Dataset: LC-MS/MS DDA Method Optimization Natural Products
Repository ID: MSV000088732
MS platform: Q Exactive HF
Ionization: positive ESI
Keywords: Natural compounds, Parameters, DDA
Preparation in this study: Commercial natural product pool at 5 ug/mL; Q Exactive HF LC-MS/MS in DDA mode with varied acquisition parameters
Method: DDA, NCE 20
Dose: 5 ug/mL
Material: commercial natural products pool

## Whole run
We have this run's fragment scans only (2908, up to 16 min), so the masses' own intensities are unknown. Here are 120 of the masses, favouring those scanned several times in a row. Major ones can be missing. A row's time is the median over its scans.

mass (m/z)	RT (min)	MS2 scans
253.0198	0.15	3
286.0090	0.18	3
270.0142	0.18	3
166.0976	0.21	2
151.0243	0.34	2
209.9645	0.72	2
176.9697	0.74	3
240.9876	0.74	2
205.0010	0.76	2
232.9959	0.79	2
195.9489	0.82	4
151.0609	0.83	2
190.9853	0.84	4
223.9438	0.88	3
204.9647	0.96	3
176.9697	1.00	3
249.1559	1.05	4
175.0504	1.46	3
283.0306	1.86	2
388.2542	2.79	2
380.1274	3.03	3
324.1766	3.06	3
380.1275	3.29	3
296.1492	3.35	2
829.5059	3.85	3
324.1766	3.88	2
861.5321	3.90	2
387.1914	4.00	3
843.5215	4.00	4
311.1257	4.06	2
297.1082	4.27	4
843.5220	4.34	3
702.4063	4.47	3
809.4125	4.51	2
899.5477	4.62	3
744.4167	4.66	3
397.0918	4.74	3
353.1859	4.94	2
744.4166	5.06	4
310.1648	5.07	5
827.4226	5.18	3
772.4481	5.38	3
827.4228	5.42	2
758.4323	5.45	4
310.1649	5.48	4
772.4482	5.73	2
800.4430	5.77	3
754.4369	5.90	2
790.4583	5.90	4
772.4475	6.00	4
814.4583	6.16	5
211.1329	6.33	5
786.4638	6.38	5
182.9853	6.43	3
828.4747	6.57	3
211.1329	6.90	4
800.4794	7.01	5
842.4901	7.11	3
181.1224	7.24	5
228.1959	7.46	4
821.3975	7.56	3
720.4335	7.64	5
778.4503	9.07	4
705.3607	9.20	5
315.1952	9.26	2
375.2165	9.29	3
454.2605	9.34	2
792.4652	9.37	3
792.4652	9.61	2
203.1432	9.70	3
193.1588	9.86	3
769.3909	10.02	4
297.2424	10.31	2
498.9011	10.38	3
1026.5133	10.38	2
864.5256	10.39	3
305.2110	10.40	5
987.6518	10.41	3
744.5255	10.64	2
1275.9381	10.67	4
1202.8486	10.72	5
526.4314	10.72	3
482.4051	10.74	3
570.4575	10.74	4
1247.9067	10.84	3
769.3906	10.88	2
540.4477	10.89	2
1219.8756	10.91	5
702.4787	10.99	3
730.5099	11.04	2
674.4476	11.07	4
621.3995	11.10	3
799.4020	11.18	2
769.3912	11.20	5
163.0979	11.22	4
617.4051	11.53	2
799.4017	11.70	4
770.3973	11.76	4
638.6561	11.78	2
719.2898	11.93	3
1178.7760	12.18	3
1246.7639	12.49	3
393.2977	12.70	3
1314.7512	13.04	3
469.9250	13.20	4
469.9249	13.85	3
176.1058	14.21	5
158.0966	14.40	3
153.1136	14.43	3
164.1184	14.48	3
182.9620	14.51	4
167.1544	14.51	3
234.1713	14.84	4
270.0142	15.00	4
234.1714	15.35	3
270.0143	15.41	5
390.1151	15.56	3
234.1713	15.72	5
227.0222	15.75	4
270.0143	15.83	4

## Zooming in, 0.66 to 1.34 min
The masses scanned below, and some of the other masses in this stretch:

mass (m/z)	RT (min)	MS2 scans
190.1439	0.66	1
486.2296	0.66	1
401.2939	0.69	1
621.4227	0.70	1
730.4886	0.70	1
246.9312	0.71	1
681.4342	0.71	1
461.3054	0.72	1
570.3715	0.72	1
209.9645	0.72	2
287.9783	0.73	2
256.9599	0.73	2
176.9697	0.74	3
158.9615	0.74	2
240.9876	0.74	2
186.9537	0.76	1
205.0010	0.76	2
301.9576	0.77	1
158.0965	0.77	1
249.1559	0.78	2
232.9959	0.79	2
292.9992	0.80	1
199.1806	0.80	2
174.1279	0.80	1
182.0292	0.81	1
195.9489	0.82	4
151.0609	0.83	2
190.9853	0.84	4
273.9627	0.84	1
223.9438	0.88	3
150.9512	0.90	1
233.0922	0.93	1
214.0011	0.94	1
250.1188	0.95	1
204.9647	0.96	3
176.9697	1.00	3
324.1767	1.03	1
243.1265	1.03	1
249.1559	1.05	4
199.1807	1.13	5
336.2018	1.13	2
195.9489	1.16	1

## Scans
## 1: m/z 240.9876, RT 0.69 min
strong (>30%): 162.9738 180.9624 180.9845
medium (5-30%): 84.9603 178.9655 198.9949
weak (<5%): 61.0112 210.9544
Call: Likely inorganic or metal-containing ion.

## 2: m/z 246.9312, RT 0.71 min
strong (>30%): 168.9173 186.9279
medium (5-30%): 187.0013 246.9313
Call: Likely inorganic or metal-containing ion.

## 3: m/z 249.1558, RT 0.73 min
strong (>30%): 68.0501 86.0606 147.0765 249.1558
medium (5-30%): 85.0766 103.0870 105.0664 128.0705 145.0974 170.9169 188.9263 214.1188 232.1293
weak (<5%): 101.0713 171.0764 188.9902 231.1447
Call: C9H20N4O4, seen as [M+H]+; assigned to Negamycin, CN(CC(=O)O)NC(=O)CC(N)CC(O)CN. Class: Carboxylic acids and derivatives.
Peaks: 68.0501 C4H6N+ | 85.0766 C4H9N2+ | 86.0606 C4H8NO+ | 101.0713 C4H9N2O+ | 103.0870 C4H11N2O+ from *C(N)CC(O)CN | 105.0664 C3H9N2O2+ | 128.0705 C6H10NO2+ | 145.0974 C6H13N2O2+ from *C(=O)CC(N)CC(O)CN | 147.0765 C5H11N2O3+ from *CC(=O)NN(C)CC(=O)O | 171.0764 C7H11N2O3+ | 214.1188 C9H16N3O3+ (loss of H2O + NH3) | 231.1447 C9H19N4O3+ (loss of H2O) | 232.1293 C9H18N3O4+ (loss of NH3) | 249.1558 precursor
Possible structures for C9H20N4O4 [M+H]+ (probability): Negamycin, CN(CC(=O)O)NC(=O)CC(N)CC(O)CN (0.92) | something else (0.08)

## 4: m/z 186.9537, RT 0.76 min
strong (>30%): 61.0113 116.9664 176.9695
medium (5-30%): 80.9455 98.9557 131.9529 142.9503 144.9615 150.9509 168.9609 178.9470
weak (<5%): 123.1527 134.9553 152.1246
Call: Likely inorganic or metal-containing ion.

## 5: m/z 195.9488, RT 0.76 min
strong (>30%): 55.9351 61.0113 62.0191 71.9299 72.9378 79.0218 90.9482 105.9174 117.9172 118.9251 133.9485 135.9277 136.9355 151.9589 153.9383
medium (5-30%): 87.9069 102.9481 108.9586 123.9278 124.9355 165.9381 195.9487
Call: Likely inorganic or metal-containing ion.

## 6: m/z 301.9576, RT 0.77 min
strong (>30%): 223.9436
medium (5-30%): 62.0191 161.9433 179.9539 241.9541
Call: Likely inorganic or metal-containing ion.

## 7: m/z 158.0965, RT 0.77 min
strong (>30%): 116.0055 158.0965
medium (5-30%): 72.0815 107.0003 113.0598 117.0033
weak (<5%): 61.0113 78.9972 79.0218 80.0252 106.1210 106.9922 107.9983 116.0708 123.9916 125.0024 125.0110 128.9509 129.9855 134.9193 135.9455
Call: Tentative composition C11H12N+. May be an in-source fragment.

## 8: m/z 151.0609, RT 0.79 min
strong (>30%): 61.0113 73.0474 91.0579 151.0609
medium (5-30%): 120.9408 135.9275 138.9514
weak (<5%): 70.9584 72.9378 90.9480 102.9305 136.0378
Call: Tentative composition C6H15S2+.
Peaks: 61.0113 C2H5S+ (loss of C4H10S) | 91.0579 C4H11S+ (loss of C2H4S) | 151.0609 precursor
Possible structures for C6H15S2 [M]+ (probability): CCC[S+](C)CCS (in silico) (0.17) | something else (0.83)

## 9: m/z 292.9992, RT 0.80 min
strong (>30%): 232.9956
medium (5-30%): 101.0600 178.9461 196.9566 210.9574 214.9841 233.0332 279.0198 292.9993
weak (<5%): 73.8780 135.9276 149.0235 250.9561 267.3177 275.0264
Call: Tentative formulas, best first: C8H10N2O6PS+, score 0.11.

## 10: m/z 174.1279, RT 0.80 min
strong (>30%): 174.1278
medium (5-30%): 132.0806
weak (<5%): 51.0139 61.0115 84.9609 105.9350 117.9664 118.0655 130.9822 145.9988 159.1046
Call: Tentatively 2,2,4-Trimethyl-1,2-dihydroquinoline, CC1=CC(C)(C)Nc2ccccc21 (C12H15N, [M+H]+).
Peaks: 118.0655 C8H8N+ (loss of C4H8) | 132.0806 C9H10N+ (loss of C3H6) | 159.1046 C11H13N+• | 174.1278 precursor
Possible structures for C12H15N [M+H]+ (probability): 2,2,4-Trimethyl-1,2-dihydroquinoline, CC1=CC(C)(C)Nc2ccccc21 (0.52) | something else (0.48)

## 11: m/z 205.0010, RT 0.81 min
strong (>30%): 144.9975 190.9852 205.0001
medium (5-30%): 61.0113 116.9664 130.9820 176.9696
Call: Likely inorganic or metal-containing ion. A better scan would help confirm this.

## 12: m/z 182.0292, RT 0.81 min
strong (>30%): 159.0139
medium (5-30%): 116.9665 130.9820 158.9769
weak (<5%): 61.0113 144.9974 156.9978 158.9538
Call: Likely inorganic or metal-containing ion. A better scan would help confirm this.

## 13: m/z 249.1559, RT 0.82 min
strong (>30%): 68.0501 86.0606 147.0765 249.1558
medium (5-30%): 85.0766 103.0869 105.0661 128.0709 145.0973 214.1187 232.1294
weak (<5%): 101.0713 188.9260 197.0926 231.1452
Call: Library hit: Negamycin; C9H20N4O4; [M+H]+; CN(CC(=O)O)NC(=O)CC(N)CC(O)CN. No standard was run, so an isomer is possible. (Organic acids and derivatives > Carboxylic acids and derivatives).
Peaks: 68.0501 C4H6N+ | 85.0766 C4H9N2+ | 86.0606 C4H8NO+ | 101.0713 C4H9N2O+ | 103.0869 C4H11N2O+ from *C(N)CC(O)CN | 105.0661 C3H9N2O2+ | 128.0709 C6H10NO2+ | 145.0973 C6H13N2O2+ from *C(=O)CC(N)CC(O)CN | 147.0765 C5H11N2O3+ from *CC(=O)NN(C)CC(=O)O | 214.1187 C9H16N3O3+ (loss of H2O + NH3) | 232.1294 C9H18N3O4+ (loss of NH3) | 249.1558 precursor

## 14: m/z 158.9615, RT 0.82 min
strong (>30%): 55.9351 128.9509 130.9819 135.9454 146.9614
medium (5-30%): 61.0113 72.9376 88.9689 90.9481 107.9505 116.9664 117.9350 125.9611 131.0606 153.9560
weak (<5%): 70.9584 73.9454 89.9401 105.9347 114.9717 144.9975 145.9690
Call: Likely salt cluster ion.

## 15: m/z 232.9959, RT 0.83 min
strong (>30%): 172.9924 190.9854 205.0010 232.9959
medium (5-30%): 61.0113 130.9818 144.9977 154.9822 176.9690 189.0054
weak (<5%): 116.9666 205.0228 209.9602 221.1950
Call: Likely inorganic or metal-containing ion. A better scan would help confirm this.

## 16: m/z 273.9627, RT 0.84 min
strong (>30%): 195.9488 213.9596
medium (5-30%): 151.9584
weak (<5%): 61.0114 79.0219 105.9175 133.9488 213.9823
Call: Likely inorganic or metal-containing ion.

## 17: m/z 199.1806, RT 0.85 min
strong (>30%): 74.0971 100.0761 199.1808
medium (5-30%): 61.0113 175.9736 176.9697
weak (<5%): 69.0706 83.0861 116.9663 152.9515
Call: Likely formula C11H22N2O ([M+H]+, ion C11H23N2O+). Class: Organic carbonic acids and derivatives.
Peaks: 74.0971 C4H12N+ | 100.0761 C5H10NO+ (loss of C6H13N) | 199.1808 precursor
Possible structures for C11H22N2O [M+H]+ (probability): 3-cyclohexyl-1,1-diethylurea, CCN(CC)C(=O)NC1CCCCC1 (0.20) | something else (0.80)

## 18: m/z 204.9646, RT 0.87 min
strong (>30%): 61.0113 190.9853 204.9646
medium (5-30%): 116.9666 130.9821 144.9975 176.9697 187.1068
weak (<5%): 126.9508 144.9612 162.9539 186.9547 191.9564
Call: Likely inorganic or metal-containing ion.

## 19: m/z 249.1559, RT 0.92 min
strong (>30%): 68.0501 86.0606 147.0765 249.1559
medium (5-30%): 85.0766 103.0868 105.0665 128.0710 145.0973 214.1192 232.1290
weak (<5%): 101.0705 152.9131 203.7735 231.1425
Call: [M+H]+ of Negamycin (C9H20N4O4); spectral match. CN(CC(=O)O)NC(=O)CC(N)CC(O)CN. (Carboxylic acids and derivatives).
Peaks: 68.0501 C4H6N+ | 85.0766 C4H9N2+ | 86.0606 C4H8NO+ | 101.0705 C4H9N2O+ | 103.0868 C4H11N2O+ from *C(N)CC(O)CN | 105.0665 C3H9N2O2+ | 128.0710 C6H10NO2+ | 145.0973 C6H13N2O2+ from *C(=O)CC(N)CC(O)CN | 147.0765 C5H11N2O3+ from *CC(=O)NN(C)CC(=O)O | 214.1192 C9H16N3O3+ (loss of H2O + NH3) | 232.1290 C9H18N3O4+ (loss of NH3) | 249.1559 precursor

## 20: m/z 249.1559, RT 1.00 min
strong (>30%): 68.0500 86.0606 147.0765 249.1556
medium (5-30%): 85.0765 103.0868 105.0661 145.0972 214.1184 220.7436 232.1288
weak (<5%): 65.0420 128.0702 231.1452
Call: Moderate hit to Negamycin, CN(CC(=O)O)NC(=O)CC(N)CC(O)CN; C9H20N4O4 as [M+H]+. The formula is firmer than the structure. Belongs to Organic acids and derivatives / Carboxylic acids and derivatives.
Peaks: 68.0500 C4H6N+ | 85.0765 C4H9N2+ | 86.0606 C4H8NO+ | 103.0868 C4H11N2O+ | 105.0661 C3H9N2O2+ | 128.0702 C6H10NO2+ | 145.0972 C6H13N2O2+ | 147.0765 C5H11N2O3+ | 214.1184 C9H16N3O3+ (loss of H2O + NH3) | 232.1288 C9H18N3O4+ (loss of NH3) | 249.1556 precursor

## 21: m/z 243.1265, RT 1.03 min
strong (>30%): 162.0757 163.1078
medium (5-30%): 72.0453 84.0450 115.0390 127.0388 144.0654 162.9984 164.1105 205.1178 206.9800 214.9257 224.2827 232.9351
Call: Not annotated.

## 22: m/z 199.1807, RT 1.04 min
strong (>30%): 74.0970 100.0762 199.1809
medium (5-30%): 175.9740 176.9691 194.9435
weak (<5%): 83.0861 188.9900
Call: Likely formula C11H22N2O ([M+H]+, ion C11H23N2O+). Class: Organic carbonic acids and derivatives.
Peaks: 74.0970 C4H12N+ | 100.0762 C5H10NO+ (loss of C6H13N) | 199.1809 precursor
Possible structures for C11H22N2O [M+H]+ (probability): 3-cyclohexyl-1,1-diethylurea, CCN(CC)C(=O)NC1CCCCC1 (0.20) | something else (0.80)

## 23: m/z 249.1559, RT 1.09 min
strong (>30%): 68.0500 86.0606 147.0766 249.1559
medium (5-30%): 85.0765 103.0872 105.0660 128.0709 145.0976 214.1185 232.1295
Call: Putatively Negamycin (C9H20N4O4, [M+H]+): CN(CC(=O)O)NC(=O)CC(N)CC(O)CN. Compound class: Carboxylic acids and derivatives.
Peaks: 68.0500 C4H6N+ | 85.0765 C4H9N2+ | 86.0606 C4H8NO+ | 103.0872 C4H11N2O+ from *C(N)CC(O)CN | 105.0660 C3H9N2O2+ | 128.0709 C6H10NO2+ | 145.0976 C6H13N2O2+ from *C(=O)CC(N)CC(O)CN | 147.0766 C5H11N2O3+ from *CC(=O)NN(C)CC(=O)O | 214.1185 C9H16N3O3+ (loss of H2O + NH3) | 232.1295 C9H18N3O4+ (loss of NH3) | 249.1559 precursor

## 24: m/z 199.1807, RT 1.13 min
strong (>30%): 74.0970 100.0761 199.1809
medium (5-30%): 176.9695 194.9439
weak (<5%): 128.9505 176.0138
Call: Likely formula C11H22N2O ([M+H]+, ion C11H23N2O+). Class: Organic carbonic acids and derivatives.
Peaks: 74.0970 C4H12N+ | 100.0761 C5H10NO+ (loss of C6H13N) | 199.1809 precursor
Possible structures for C11H22N2O [M+H]+ (probability): 3-cyclohexyl-1,1-diethylurea, CCN(CC)C(=O)NC1CCCCC1 (0.20) | something else (0.80)

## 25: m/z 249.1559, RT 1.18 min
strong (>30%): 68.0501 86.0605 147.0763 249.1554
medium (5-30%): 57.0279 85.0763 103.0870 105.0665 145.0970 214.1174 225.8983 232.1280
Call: C9H20N4O4, seen as [M+H]+; assigned to Negamycin, CN(CC(=O)O)NC(=O)CC(N)CC(O)CN. Class: Carboxylic acids and derivatives.
Peaks: 68.0501 C4H6N+ | 85.0763 C4H9N2+ | 86.0605 C4H8NO+ | 103.0870 C4H11N2O+ from *C(N)CC(O)CN | 105.0665 C3H9N2O2+ | 145.0970 C6H13N2O2+ from *C(=O)CC(N)CC(O)CN | 147.0763 C5H11N2O3+ from *CC(=O)NN(C)CC(=O)O | 249.1554 precursor
Possible structures for C9H20N4O4 [M+H]+ (probability): Negamycin, CN(CC(=O)O)NC(=O)CC(N)CC(O)CN (0.92) | something else (0.08)

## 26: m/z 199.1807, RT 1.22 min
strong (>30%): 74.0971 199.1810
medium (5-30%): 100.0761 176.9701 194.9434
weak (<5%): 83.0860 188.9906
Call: Likely formula C11H22N2O ([M+H]+, ion C11H23N2O+). Class: Organic carbonic acids and derivatives.
Peaks: 74.0971 C4H12N+ | 83.0860 C6H11+ | 100.0761 C5H10NO+ (loss of C6H13N) | 199.1810 precursor
Possible structures for C11H22N2O [M+H]+ (probability): 3-cyclohexyl-1,1-diethylurea, CCN(CC)C(=O)NC1CCCCC1 (0.20) | something else (0.80)

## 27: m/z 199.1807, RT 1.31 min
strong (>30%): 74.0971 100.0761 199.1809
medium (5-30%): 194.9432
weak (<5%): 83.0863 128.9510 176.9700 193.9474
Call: Likely formula C11H22N2O ([M+H]+, ion C11H23N2O+). Class: Organic carbonic acids and derivatives.
Peaks: 74.0971 C4H12N+ | 100.0761 C5H10NO+ (loss of C6H13N) | 199.1809 precursor
Possible structures for C11H22N2O [M+H]+ (probability): 3-cyclohexyl-1,1-diethylurea, CCN(CC)C(=O)NC1CCCCC1 (0.20) | something else (0.80)

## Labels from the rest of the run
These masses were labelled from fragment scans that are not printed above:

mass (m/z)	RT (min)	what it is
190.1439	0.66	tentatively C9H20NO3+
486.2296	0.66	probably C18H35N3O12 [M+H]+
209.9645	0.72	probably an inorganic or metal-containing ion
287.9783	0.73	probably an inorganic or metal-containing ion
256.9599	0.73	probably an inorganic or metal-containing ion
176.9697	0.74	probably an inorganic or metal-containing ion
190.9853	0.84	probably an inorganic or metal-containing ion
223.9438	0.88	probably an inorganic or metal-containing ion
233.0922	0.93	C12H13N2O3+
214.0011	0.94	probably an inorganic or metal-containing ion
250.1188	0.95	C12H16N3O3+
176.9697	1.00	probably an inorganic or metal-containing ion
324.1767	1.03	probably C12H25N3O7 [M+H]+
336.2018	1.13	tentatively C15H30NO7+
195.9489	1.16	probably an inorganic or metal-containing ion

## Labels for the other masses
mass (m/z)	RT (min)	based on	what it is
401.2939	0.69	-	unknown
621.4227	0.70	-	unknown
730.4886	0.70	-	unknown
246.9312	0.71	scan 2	probably an inorganic or metal-containing ion
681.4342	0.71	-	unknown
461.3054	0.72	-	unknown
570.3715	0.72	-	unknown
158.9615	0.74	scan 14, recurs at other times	probably a salt cluster ion (perhaps background, or a peak's tail)
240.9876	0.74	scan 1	probably an inorganic or metal-containing ion
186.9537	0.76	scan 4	probably an inorganic or metal-containing ion
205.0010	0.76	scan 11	probably an inorganic or metal-containing ion
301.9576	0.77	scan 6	probably an inorganic or metal-containing ion
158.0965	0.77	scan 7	tentatively C11H12N+
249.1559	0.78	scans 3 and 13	Negamycin, C9H20N4O4 [M+H]+
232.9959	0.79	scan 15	probably an inorganic or metal-containing ion
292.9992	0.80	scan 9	unknown
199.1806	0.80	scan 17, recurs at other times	probably C11H22N2O [M+H]+ (perhaps background, or a peak's tail)
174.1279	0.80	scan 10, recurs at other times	tentatively 2,2,4-Trimethyl-1,2-dihydroquinoline, C12H15N [M+H]+, usually a lab contaminant (perhaps background, or a peak's tail)
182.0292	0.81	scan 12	probably an inorganic or metal-containing ion
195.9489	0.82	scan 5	probably an inorganic or metal-containing ion
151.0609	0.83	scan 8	tentatively C6H15S2+
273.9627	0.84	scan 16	probably an inorganic or metal-containing ion
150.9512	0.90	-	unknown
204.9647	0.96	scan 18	probably an inorganic or metal-containing ion
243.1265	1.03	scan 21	unknown
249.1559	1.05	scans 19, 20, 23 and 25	putatively Negamycin, C9H20N4O4 [M+H]+
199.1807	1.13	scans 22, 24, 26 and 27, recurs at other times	probably C11H22N2O [M+H]+ (perhaps background, or a peak's tail)